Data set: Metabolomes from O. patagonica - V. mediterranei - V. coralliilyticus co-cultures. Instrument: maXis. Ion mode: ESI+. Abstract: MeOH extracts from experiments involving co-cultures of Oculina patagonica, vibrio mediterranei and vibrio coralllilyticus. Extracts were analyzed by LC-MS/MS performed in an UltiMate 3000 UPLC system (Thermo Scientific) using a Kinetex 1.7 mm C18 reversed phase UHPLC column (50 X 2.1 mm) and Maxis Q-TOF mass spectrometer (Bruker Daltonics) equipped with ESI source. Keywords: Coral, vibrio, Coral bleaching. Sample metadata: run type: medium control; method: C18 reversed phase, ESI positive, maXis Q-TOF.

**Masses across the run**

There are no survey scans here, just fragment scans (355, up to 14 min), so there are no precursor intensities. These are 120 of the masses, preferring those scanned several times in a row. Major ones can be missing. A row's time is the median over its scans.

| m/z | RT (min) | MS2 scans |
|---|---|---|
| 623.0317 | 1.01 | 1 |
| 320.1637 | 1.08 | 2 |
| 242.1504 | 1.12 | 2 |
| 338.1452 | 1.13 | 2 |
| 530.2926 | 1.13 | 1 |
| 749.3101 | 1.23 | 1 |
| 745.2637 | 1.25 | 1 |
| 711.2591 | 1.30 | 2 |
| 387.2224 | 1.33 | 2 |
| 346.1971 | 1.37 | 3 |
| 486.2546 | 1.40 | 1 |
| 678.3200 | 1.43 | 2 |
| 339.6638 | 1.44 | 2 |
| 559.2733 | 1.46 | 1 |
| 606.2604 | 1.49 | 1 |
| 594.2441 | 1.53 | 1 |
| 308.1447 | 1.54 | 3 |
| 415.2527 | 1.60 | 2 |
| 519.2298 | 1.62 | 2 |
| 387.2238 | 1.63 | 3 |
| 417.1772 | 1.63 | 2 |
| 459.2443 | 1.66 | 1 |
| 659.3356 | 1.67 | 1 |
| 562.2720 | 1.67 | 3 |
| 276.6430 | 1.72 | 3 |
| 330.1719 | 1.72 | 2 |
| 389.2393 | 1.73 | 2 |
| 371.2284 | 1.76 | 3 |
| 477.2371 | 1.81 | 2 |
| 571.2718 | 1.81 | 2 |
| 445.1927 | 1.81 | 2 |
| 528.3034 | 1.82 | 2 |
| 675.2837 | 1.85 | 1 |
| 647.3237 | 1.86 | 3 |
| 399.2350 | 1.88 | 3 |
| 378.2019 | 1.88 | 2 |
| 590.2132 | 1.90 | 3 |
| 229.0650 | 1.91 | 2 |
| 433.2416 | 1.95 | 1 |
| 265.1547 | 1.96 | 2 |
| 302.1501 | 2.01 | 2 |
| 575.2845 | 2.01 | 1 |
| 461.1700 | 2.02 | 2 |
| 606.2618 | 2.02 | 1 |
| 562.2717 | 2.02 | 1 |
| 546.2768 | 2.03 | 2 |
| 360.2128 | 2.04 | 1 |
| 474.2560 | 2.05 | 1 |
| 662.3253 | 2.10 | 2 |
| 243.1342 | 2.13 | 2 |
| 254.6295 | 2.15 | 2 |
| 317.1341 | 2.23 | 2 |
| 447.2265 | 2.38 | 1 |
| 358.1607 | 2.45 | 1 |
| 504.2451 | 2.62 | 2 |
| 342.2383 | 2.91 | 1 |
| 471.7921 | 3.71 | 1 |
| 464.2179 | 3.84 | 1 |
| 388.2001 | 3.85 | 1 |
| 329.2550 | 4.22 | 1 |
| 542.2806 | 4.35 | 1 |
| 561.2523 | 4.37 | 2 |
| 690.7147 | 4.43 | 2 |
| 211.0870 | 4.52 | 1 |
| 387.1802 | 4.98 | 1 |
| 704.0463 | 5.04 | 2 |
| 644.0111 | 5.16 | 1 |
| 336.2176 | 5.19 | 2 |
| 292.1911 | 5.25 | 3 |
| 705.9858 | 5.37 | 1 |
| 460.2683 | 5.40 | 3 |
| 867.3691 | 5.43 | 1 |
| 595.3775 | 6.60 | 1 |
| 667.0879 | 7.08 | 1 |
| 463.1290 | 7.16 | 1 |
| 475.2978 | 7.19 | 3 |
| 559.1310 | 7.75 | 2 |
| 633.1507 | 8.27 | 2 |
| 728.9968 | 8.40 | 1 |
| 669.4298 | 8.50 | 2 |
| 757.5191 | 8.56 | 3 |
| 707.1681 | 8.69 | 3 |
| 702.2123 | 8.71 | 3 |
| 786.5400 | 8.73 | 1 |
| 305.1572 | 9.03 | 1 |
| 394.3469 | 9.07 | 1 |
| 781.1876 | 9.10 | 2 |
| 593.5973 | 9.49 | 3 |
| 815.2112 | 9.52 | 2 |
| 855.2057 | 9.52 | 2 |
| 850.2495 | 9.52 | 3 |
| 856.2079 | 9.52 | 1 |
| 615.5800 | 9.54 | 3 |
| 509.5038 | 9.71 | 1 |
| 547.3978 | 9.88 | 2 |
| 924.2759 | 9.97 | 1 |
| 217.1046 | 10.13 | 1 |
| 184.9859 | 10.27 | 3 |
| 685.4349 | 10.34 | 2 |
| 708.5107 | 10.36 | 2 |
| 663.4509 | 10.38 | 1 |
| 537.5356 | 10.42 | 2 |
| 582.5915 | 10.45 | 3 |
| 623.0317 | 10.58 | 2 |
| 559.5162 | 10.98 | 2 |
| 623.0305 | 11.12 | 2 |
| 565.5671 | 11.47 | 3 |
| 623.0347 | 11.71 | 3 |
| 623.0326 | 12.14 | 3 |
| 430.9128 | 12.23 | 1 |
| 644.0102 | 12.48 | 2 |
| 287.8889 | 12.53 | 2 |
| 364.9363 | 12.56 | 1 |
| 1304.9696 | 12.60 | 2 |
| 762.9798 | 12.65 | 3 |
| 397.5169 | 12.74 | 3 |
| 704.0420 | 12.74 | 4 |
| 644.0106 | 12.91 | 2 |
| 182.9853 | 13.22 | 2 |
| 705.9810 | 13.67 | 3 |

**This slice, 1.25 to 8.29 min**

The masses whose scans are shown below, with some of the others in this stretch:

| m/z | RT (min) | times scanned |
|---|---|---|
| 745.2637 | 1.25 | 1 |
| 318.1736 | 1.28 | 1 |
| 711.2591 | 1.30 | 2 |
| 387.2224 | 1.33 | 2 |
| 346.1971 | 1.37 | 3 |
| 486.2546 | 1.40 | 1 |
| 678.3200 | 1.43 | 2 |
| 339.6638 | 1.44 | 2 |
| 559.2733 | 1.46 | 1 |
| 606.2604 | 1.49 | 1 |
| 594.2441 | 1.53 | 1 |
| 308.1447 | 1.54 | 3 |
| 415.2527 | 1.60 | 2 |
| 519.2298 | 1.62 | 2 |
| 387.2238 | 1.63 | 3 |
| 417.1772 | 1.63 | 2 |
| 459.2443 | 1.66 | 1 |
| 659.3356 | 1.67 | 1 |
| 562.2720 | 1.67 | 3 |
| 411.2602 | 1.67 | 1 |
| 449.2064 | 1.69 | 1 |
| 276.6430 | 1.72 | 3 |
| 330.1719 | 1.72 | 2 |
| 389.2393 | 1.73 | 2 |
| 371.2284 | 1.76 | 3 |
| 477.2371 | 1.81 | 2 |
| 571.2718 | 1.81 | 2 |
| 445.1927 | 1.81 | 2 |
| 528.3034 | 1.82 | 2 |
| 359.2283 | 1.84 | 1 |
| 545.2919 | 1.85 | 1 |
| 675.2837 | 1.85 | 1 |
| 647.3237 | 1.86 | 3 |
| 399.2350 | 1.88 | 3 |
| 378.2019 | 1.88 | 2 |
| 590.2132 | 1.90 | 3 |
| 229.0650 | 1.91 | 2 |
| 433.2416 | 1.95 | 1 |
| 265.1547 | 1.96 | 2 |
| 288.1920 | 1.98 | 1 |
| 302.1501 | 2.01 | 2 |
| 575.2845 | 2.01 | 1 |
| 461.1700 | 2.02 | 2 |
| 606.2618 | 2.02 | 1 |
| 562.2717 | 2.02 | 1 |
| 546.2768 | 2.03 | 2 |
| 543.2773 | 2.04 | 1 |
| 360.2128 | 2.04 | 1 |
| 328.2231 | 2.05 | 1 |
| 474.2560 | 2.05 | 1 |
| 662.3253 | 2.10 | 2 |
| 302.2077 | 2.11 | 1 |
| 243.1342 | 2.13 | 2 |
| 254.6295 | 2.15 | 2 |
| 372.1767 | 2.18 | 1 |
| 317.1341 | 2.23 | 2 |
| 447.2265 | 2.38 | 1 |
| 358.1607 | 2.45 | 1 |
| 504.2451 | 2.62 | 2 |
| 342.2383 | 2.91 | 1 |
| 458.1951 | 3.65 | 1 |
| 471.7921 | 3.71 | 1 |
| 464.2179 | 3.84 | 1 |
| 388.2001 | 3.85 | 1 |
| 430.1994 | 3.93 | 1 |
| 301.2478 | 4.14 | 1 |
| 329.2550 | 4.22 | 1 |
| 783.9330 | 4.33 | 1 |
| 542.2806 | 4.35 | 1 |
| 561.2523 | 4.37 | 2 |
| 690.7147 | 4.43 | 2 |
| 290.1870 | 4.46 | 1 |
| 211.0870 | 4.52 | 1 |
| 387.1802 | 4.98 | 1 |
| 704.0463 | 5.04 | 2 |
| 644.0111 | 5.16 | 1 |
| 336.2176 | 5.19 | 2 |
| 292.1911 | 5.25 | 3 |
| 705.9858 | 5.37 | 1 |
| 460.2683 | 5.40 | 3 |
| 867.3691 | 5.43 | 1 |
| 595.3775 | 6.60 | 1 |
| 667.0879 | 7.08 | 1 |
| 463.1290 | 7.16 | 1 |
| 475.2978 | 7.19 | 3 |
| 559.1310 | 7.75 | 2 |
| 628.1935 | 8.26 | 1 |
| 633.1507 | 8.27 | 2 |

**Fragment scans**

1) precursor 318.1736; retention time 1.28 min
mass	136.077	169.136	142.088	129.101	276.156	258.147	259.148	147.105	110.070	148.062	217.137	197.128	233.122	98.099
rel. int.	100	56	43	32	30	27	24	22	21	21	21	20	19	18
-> No annotation.

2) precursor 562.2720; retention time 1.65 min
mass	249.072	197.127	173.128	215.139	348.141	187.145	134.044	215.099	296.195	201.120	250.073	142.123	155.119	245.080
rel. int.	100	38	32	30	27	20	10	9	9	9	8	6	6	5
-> Ion C23H40N5O11+, likely [M+H]+ of C23H39N5O11; structure open. Confidence 0.95.
Peak assignments: 348.141 = C13H22N3O8+; 215.139 = C10H19N2O3+; 215.099 = C4H15N4O6+; 187.145 = C9H19N2O2+; 173.128 = C8H17N2O2+; 155.119 = C8H15N2O+; 142.123 = C8H16NO+; 134.044 = C4H8NO4+

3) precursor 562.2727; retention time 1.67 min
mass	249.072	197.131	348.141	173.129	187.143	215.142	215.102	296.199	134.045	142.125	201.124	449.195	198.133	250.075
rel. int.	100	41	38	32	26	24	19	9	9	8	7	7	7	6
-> Ion C23H40N5O11+, likely [M+H]+ of C23H39N5O11; structure open. Confidence 0.97.
Peak assignments: 449.195 = C22H29N2O8+; 348.141 = C13H22N3O8+; 215.102 = C9H15N2O4+; 201.124 = C9H17N2O3+; 173.129 = C8H17N2O2+

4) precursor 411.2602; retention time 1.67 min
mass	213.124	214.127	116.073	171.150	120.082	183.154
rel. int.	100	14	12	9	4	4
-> Tentatively CC(C)C(N)C(=O)NC(C(=O)N1CCCC1C(=O)N1CCCC1C(=O)O)C(C)C or a related isomer (C20H34N4O5, [M+H]+). Confidence 0.62. Likely class: Polypeptides.
Peak assignments: 213.124 = C10H17N2O3+; 171.150 = C9H19N2O+; 120.082 = C8H10N+

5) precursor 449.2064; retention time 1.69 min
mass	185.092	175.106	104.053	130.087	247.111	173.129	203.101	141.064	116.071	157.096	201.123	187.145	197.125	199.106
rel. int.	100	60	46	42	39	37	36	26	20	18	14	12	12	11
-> Tentatively CSCCC(NC(=O)C(NC(=O)C(N)C(C)O)C(C)O)C(=O)N1CCCC1C(=O)O or a related isomer (C18H32N4O7S, [M+H]+). Confidence 0.67. Likely class: Carboxylic acids and derivatives.
Peak assignments: 247.111 = C10H19N2O3S+; 201.123 = C9H17N2O3+; 199.106 = C9H15N2O3+; 197.125 = C5H17N4O4+; 187.145 = C9H19N2O2+; 185.092 = C8H13N2O3+; 173.129 = C8H17N2O2+; 157.096 = C7H13N2O2+; 130.087 = C6H12NO2+; 116.071 = C5H10NO2+; 104.053 = C4H10NS+

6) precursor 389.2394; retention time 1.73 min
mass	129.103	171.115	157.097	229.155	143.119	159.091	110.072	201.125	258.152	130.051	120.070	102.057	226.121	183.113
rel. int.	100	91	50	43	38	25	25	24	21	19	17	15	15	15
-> Ion formula C17H33N4O6+; adduct and structure open. Another ion of the same compound would help confirm this. Confidence 0.91.
Peak assignments: 229.155 = C11H21N2O3+; 201.125 = C9H17N2O3+; 183.113 = C9H15N2O2+; 159.091 = C10H11N2+; 157.097 = C7H13N2O2+; 143.119 = C7H15N2O+; 130.051 = C5H8NO3+; 129.103 = C6H13N2O+; 110.072 = C5H8N3+

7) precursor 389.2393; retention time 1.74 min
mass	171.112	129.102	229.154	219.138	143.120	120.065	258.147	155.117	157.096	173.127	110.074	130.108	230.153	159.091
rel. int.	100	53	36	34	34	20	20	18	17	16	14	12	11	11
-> Best ion formula, uncertain: C17H33N4O6+. Another ion of the same compound would help confirm this. Confidence 0.89.
Peak assignments: 230.153 = C15H20NO+; 229.154 = C11H21N2O3+; 219.138 = C14H19O2+; 173.127 = C8H17N2O2+; 171.112 = C8H15N2O2+; 159.091 = C10H11N2+; 157.096 = C7H13N2O2+; 129.102 = C6H13N2O+; 120.065 = C4H10NO3+

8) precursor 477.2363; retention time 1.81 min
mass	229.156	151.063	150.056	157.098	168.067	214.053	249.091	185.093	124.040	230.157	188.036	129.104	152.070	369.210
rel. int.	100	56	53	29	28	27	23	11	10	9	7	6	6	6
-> Ion C20H37N4O7S+, likely [M+H]+ of C20H36N4O7S; structure open. Confidence 0.89.
Structure candidates for C20H36N4O7S [M+H]+, most likely first: CCC(C)C(NC(=O)C1CCCN1C(=O)C(CCS(C)=O)NC(=O)C(N)C(C)O)C(=O)O (in silico) 0.08; CC(C)CC(NC(=O)C1CCCN1C(=O)C(CCS(C)=O)NC(=O)C(N)C(C)O)C(=O)O (in silico) 0.03; not listed 0.89
Peak assignments: 229.156 = C11H21N2O3+; 214.053 = C9H12NO3S+; 185.093 = C8H13N2O3+; 168.067 = C8H10NO3+; 157.098 = C7H13N2O2+; 152.070 = C8H10NO2+; 150.056 = C8H8NO2+; 124.040 = C6H6NO2+

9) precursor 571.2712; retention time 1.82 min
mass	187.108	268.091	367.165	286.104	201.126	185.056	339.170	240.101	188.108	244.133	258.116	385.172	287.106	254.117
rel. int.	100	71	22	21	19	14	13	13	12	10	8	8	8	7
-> Ion C24H39N6O10+, likely [M+H]+ of C24H38N6O10; structure open. Confidence 0.77.
Peak assignments: 385.172 = C16H25N4O7+; 286.104 = C11H16N3O6+; 254.117 = C16H16NO2+; 244.133 = C15H18NO2+; 187.108 = C8H15N2O3+

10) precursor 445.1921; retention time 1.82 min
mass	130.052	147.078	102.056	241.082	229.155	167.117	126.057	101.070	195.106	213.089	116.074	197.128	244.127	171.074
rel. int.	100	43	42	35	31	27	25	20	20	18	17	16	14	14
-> By mass alone: 102.056 C4H8NO2+, 101.070 C4H9N2O+.

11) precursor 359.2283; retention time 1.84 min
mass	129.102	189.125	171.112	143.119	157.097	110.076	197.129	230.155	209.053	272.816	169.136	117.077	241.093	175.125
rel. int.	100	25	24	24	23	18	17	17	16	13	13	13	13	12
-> Best ion formula, uncertain: C16H31N4O5+. Confidence 0.56.
Peak assignments: 230.155 = C15H20NO+; 197.129 = C10H17N2O2+; 175.125 = C11H15N2+; 171.112 = C8H15N2O2+; 157.097 = C7H13N2O2+; 143.119 = C7H15N2O+; 129.102 = C6H13N2O+

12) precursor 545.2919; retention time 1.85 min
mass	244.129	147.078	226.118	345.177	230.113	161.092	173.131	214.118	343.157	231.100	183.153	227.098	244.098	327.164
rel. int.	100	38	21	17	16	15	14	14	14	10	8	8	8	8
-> Best ion formula, uncertain: C23H41N6O9+. Confidence 0.60.
Peak assignments: 345.177 = C14H25N4O6+; 244.129 = C10H18N3O4+; 244.098 = C14H14NO3+; 230.113 = C9H16N3O4+; 227.098 = C5H15N4O6+; 226.118 = C10H16N3O3+; 214.118 = C9H16N3O3+; 161.092 = C6H13N2O3+

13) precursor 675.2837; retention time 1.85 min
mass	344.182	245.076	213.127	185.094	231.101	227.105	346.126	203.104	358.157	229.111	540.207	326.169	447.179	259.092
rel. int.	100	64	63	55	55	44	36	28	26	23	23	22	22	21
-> Ion C27H43N6O14+, likely [M+H]+ of C27H42N6O14; structure open. A better scan would help confirm this. Confidence 0.92.
Peak assignments: 344.182 = C15H26N3O6+; 213.127 = C15H17O+; 185.094 = C8H13N2O3+

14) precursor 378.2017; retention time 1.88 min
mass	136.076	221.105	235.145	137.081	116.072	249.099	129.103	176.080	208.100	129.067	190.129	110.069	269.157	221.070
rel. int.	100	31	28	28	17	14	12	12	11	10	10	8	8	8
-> Ion C19H28N3O5+, likely [M+H]+ of C19H27N3O5; structure open. A better scan would help confirm this. Confidence 0.92.
Structure candidates for C19H27N3O5 [M+H]+, most likely first: Tyr-Val-Pro, CC(C)C(NC(=O)C(N)Cc1ccc(O)cc1)C(=O)N1CCCC1C(=O)O 0.47; Val-Tyr-Pro, CC(C)C(N)C(=O)NC(Cc1ccc(O)cc1)C(=O)N1CCCC1C(=O)O 0.10; not listed 0.43
Peak assignments: 235.145 = C13H19N2O2+; 136.076 = C8H10NO+; 129.103 = C6H13N2O+; 129.067 = C5H9N2O2+

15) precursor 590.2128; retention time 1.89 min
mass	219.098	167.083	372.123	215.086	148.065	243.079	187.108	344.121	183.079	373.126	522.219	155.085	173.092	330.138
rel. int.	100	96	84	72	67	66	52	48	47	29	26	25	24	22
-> Ion C23H36N5O11S+, likely [M+H]+ of C23H35N5O11S; structure open. Confidence 0.93. Likely class: Polypeptides. A better scan would help confirm this.
Structure candidates for C23H35N5O11S [M+H]+, most likely first: CSCCC(NC(=O)C1CCC(=O)N1)C(=O)NC(CCC(=O)O)C(=O)NC(C)C(=O)NC(CCC(=O)O)C(=O)O (in silico) 0.21; not listed 0.79
Peak assignments: 219.098 = C8H15N2O5+; 187.108 = C8H15N2O3+; 173.092 = C7H13N2O3+; 155.085 = C12H11+

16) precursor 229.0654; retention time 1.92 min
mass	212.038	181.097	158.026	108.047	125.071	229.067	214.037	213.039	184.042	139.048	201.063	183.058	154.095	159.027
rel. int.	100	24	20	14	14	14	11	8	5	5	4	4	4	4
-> Ion C9H13N2O3S+, likely [M+H]+ of C9H12N2O3S; structure open. A better scan would help confirm this. Confidence 0.85.
Peak assignments: 212.038 = C9H10NO3S+; 184.042 = C8H10NO2S+; 183.058 = C8H11N2OS+; 181.097 = C9H13N2O2+; 158.026 = C6H8NO2S+; 125.071 = C6H9N2O+; 108.047 = C3H10NOS+

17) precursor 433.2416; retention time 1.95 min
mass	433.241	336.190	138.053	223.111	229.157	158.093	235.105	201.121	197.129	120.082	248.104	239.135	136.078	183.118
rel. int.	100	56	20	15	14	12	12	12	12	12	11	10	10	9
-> By mass alone: 120.082 C8H10N+. Often a marker: 120.082 (phenylalanine immonium); isomers are possible.

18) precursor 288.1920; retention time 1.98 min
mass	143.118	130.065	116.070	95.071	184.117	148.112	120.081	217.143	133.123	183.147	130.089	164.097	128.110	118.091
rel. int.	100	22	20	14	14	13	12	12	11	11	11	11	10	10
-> Ion C13H26N3O4+, likely [M+H]+ of C13H25N3O4; structure open. A better scan would help confirm this. Confidence 0.78.
Structure candidates for C13H25N3O4 [M+H]+, most likely first: Val-Ala-Val, CC(NC(=O)C(N)C(C)C)C(=O)NC(C(=O)O)C(C)C 0.08; Gly-Ile-Val, CCC(C)C(NC(=O)CN)C(=O)NC(C(=O)O)C(C)C 0.05; Gly-Leu-Val, CC(C)CC(NC(=O)CN)C(=O)NC(C(=O)O)C(C)C 0.03; not listed 0.84
Peak assignments: 217.143 = C11H21O4+; 148.112 = C10H14N+; 143.118 = C7H15N2O+; 133.123 = C7H17O2+; 130.065 = C9H8N+; 120.081 = C8H10N+; 116.070 = C5H10NO2+

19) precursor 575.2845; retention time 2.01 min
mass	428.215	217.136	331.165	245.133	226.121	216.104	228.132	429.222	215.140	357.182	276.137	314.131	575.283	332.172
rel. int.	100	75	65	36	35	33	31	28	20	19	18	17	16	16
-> Tentatively NC(=O)CCC(NC(=O)C1CCCN1C(=O)C1CCCN1C(=O)C(N)Cc1ccccc1)C(=O)NC(CO)C(=O)O or a related isomer (C27H38N6O8, [M+H]+). A better scan would help confirm this. Confidence 0.65.
Peak assignments: 575.283 = precursor; 428.215 = C18H30N5O7+; 357.182 = C20H25N2O4+; 331.165 = C18H23N2O4+; 245.133 = C19H17+; 228.132 = C5H18N5O5+; 216.104 = C13H14NO2+; 215.140 = C10H19N2O3+

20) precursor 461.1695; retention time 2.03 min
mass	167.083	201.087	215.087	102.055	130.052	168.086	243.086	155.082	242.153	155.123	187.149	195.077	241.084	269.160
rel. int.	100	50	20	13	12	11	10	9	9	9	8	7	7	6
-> Best ion formula, uncertain: C18H29N4O8S+. Confidence 0.85.
Peak assignments: 201.087 = C8H13N2O4+; 195.077 = C9H11N2O3+; 187.149 = C14H19+; 167.083 = C8H11N2O2+; 155.082 = C7H11N2O2+; 102.055 = C4H8NO2+

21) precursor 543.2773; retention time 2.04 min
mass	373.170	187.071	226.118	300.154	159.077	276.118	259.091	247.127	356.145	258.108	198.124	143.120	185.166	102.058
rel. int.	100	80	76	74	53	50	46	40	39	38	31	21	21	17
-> Ion C23H39N6O9+, likely [M+H]+ of C23H38N6O9; structure open. Confidence 0.88.
Peak assignments: 356.145 = C15H22N3O7+; 258.108 = C10H16N3O5+; 226.118 = C10H16N3O3+; 198.124 = C9H16N3O2+; 187.071 = C7H11N2O4+; 185.166 = C10H21N2O+; 159.077 = C6H11N2O3+

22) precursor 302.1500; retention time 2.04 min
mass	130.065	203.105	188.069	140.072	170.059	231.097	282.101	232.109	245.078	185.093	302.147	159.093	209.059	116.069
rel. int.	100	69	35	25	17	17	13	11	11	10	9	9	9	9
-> Best ion formula, uncertain: C16H20N3O3+. Confidence 0.60.
Peak assignments: 302.147 = precursor; 232.109 = C12H14N3O2+; 209.059 = C14H9O2+; 188.069 = C11H10NO2+; 185.093 = C8H13N2O3+; 140.072 = C7H10NO2+; 130.065 = C9H8N+

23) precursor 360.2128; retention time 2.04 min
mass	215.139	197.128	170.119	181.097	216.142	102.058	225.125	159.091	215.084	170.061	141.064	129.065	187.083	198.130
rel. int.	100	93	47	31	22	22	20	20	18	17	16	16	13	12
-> Best ion formula, uncertain: C16H30N3O6+. Confidence 0.60.
Peak assignments: 225.125 = C11H17N2O3+; 215.139 = C10H19N2O3+; 197.128 = C10H17N2O2+; 181.097 = C9H13N2O2+; 170.119 = C9H16NO2+; 170.061 = C11H8NO+; 159.091 = C10H11N2+; 129.065 = C5H9N2O2+

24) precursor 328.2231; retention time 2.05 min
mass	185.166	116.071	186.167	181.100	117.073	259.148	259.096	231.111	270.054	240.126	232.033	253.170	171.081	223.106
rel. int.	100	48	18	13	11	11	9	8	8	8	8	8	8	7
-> Ion C16H30N3O4+, likely [M+H]+ of C16H29N3O4; structure open. Confidence 0.83.
Structure candidates for C16H29N3O4 [M+H]+, most likely first: Ile-Val-Pro, CCC(C)C(N)C(=O)NC(C(=O)N1CCCC1C(=O)O)C(C)C 0.20; Leu-Val-Pro, CC(C)CC(N)C(=O)NC(C(=O)N1CCCC1C(=O)O)C(C)C 0.14; Val-Leu-Pro, CC(C)CC(NC(=O)C(N)C(C)C)C(=O)N1CCCC1C(=O)O 0.12; Val-Ile-Pro, CCC(C)C(NC(=O)C(N)C(C)C)C(=O)N1CCCC1C(=O)O 0.06; not listed 0.48
Peak assignments: 185.166 = C10H21N2O+; 171.081 = C12H11O+; 116.071 = C5H10NO2+

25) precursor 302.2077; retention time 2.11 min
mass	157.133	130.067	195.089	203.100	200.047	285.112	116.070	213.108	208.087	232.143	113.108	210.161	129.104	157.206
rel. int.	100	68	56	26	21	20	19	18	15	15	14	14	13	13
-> By mass alone: 129.104 C6H13N2O+, 116.070 C5H10NO2+, 113.108 C6H13N2+.

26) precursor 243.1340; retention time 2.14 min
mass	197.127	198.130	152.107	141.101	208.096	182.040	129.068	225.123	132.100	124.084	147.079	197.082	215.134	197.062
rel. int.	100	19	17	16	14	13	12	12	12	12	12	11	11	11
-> Ion C11H19N2O4+, likely [M+H]+ of C11H18N2O4; structure open. Confidence 0.79.
Structure candidates for C11H18N2O4 [M+H]+, most likely first: Pyroglutamylleucine, CC(C)CC(NC(=O)C1CCC(=O)N1)C(=O)O 0.19; not listed 0.81
Peak assignments: 225.123 = C11H17N2O3+; 208.096 = C11H14NO3+; 197.127 = C10H17N2O2+; 197.082 = C10H13O4+; 152.107 = C9H14NO+; 147.079 = C10H11O+; 141.101 = C7H13N2O+

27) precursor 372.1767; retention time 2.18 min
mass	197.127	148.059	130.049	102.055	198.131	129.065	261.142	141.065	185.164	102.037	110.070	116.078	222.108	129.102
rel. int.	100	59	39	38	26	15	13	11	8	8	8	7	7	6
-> Ion C16H26N3O7+, likely [M+H]+ of C16H25N3O7; structure open. Confidence 0.84.
Structure candidates for C16H25N3O7 [M+H]+, most likely first: CC(C)CC(NC(=O)C1CCC(=O)N1)C(=O)NC(CCC(=O)O)C(=O)O (in silico) 0.11; CCC(C)C(NC(=O)C1CCC(=O)N1)C(=O)NC(CCC(=O)O)C(=O)O (in silico) 0.03; not listed 0.86
Peak assignments: 222.108 = C7H16N3O5+; 197.127 = C10H17N2O2+; 185.164 = C10H21N2O+; 148.059 = C5H10NO4+; 141.065 = C6H9N2O2+; 130.049 = C5H8NO3+; 129.102 = C6H13N2O+; 129.065 = C5H9N2O2+; 102.055 = C4H8NO2+

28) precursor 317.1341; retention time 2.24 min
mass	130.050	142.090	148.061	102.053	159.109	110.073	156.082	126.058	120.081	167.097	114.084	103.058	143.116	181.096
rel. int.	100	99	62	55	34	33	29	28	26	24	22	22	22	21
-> Best ion formula, uncertain: C13H21N2O7+.

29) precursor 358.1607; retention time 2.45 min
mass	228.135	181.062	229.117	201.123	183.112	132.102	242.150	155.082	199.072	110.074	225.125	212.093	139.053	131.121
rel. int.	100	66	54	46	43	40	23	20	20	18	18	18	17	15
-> Best ion formula, uncertain: C15H24N3O7+. Confidence 0.61.
Peak assignments: 242.150 = C11H20N3O3+; 229.117 = C10H17N2O4+; 228.135 = C10H18N3O3+; 225.125 = C11H17N2O3+; 212.093 = C10H14NO4+; 201.123 = C9H17N2O3+; 199.072 = C8H11N2O4+; 183.112 = C9H15N2O2+; 181.062 = C8H9N2O3+; 155.082 = C7H11N2O2+; 132.102 = C6H14NO2+

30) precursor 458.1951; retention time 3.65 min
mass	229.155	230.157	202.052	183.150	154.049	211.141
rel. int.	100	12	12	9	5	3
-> Best ion formula, uncertain: C20H32N3O7S+. Confidence 0.60.
Peak assignments: 229.155 = C11H21N2O3+; 202.052 = C8H12NO3S+; 183.150 = C10H19N2O+; 154.049 = C7H8NO3+

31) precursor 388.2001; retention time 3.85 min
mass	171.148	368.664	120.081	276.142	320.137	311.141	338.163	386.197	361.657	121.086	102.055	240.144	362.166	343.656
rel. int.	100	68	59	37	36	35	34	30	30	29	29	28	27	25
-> Precursor loses C5H8 to 320.137. By mass alone: 121.086 C5H13O3+, 120.081 C8H10N+, 102.055 C4H8NO2+. Often a marker: 120.081 (phenylalanine immonium); isomers are possible.

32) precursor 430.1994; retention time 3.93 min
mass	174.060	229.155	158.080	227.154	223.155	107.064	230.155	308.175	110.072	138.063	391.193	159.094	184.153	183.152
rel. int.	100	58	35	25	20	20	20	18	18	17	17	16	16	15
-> Candidate ion formulas, none certain: C19H32N3O6S+ 0.09.

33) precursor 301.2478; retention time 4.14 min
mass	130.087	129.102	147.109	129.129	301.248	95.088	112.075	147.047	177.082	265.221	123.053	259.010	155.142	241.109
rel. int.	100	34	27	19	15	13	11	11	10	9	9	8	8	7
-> Candidate ion formulas, none certain: C16H33N2O3+ 0.32.

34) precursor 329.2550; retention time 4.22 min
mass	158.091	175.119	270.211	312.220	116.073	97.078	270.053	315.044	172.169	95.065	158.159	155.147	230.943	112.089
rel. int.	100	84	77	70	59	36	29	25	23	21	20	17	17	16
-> Unassigned.

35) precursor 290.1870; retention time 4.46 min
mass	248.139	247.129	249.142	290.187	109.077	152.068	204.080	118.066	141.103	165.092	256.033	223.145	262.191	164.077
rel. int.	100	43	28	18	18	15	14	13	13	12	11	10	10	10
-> Precursor loses CO to 262.191, C3H6 to 248.139. By mass alone: 118.066 C8H8N+, 109.077 C6H9N2+.

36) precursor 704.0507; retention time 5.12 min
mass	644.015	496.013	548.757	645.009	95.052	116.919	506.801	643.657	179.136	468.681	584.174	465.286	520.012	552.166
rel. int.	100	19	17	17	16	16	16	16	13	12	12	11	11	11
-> Candidate ion formulas, none certain: C18H21F3N3O23+ 1.00. The first would be C18H20F3N3O23 as [M+H]+. Assuming C18H21F3N3O23+: fragments: 645.009 C16H16F3N2O22+, 179.136 C8H17F2N2+.

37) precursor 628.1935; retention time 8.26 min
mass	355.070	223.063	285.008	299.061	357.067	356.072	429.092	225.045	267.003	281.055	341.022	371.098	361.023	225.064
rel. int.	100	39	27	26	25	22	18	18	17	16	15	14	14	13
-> Likely siloxane background ion. A better scan would help confirm this. Confidence 0.93.

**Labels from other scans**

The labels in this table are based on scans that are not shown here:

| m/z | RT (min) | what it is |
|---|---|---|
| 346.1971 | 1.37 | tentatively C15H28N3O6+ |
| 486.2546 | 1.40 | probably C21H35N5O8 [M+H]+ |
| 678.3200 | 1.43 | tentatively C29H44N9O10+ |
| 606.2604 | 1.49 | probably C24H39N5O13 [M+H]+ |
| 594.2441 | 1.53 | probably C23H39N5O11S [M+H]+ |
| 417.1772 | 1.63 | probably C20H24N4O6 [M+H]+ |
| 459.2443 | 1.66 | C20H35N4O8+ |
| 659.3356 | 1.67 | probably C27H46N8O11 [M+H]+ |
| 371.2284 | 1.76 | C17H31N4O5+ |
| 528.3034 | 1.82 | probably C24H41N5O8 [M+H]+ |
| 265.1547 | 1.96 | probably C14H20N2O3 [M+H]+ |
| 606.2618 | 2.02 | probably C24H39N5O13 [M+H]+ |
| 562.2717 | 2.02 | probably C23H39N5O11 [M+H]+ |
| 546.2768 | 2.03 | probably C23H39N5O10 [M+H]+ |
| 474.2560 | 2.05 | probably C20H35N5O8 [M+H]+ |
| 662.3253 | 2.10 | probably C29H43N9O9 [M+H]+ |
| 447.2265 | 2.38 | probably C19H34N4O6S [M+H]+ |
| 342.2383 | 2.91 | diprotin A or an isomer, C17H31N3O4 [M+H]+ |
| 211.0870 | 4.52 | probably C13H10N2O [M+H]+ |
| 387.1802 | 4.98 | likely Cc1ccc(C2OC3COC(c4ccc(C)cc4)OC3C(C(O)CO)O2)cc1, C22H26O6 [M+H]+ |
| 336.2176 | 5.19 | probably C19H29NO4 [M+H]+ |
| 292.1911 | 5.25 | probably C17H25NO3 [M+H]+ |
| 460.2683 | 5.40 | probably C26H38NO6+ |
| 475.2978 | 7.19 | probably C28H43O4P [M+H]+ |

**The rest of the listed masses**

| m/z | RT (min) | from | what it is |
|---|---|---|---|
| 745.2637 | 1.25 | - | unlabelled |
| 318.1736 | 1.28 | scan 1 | unlabelled |
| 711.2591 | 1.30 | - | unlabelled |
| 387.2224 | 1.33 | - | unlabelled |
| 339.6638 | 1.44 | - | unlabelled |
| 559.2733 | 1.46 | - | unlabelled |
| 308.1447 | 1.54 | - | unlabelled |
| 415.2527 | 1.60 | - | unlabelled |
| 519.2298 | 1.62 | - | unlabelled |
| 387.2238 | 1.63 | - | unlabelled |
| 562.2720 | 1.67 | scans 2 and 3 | probably C23H39N5O11 [M+H]+ |
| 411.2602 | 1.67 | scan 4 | tentatively CC(C)C(N)C(=O)NC(C(=O)N1CCCC1C(=O)N1CCCC1C(=O)O)C(C)C or an isomer, C20H34N4O5 [M+H]+ |
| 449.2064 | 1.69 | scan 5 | tentatively CSCCC(NC(=O)C(NC(=O)C(N)C(C)O)C(C)O)C(=O)N1CCCC1C(=O)O or an isomer, C18H32N4O7S [M+H]+ |
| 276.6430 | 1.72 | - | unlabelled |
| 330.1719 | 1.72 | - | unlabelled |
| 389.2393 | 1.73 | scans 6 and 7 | probably C17H33N4O6+ |
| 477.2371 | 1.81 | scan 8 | probably C20H36N4O7S [M+H]+ |
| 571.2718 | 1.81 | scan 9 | probably C24H38N6O10 [M+H]+ |
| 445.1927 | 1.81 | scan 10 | unlabelled |
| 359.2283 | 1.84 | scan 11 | tentatively C16H31N4O5+ |
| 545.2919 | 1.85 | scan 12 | tentatively C23H41N6O9+ |
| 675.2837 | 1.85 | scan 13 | probably C27H42N6O14 [M+H]+ |
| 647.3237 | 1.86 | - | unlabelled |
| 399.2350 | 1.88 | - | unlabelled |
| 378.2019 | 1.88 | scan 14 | probably C19H27N3O5 [M+H]+ |
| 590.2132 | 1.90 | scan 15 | probably C23H35N5O11S [M+H]+ |
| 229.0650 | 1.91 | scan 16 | probably C9H12N2O3S [M+H]+ |
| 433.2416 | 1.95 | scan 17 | unlabelled |
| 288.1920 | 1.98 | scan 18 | probably C13H25N3O4 [M+H]+ |
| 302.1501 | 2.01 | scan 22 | tentatively C16H20N3O3+ |
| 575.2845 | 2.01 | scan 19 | tentatively NC(=O)CCC(NC(=O)C1CCCN1C(=O)C1CCCN1C(=O)C(N)Cc1ccccc1)C(=O)NC(CO)C(=O)O or an isomer, C27H38N6O8 [M+H]+ |
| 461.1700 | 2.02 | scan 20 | tentatively C18H29N4O8S+ |
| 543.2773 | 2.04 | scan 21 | probably C23H38N6O9 [M+H]+ |
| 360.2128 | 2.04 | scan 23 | tentatively C16H30N3O6+ |
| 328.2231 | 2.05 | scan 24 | probably C16H29N3O4 [M+H]+ |
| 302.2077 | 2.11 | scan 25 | unlabelled |
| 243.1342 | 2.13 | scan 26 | probably C11H18N2O4 [M+H]+ |
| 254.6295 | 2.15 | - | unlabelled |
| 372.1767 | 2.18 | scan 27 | probably C16H25N3O7 [M+H]+ |
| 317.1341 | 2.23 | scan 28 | tentatively C13H21N2O7+ |
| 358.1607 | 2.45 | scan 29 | tentatively C15H24N3O7+ |
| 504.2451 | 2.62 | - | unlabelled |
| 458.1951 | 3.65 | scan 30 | tentatively C20H32N3O7S+ |
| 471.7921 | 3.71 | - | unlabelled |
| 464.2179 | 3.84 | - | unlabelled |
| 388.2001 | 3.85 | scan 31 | unlabelled |
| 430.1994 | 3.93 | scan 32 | unlabelled |
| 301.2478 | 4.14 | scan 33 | unlabelled |
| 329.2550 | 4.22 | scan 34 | unlabelled |
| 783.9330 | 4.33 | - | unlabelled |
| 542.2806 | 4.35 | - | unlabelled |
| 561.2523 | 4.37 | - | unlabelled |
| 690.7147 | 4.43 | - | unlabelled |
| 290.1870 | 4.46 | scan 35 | unlabelled |
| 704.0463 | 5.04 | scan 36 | unlabelled |
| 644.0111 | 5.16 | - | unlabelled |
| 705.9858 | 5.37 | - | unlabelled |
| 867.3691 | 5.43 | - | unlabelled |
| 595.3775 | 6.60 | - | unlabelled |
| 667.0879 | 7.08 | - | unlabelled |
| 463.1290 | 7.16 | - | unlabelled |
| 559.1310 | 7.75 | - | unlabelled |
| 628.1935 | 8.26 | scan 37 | probably a siloxane background ion |
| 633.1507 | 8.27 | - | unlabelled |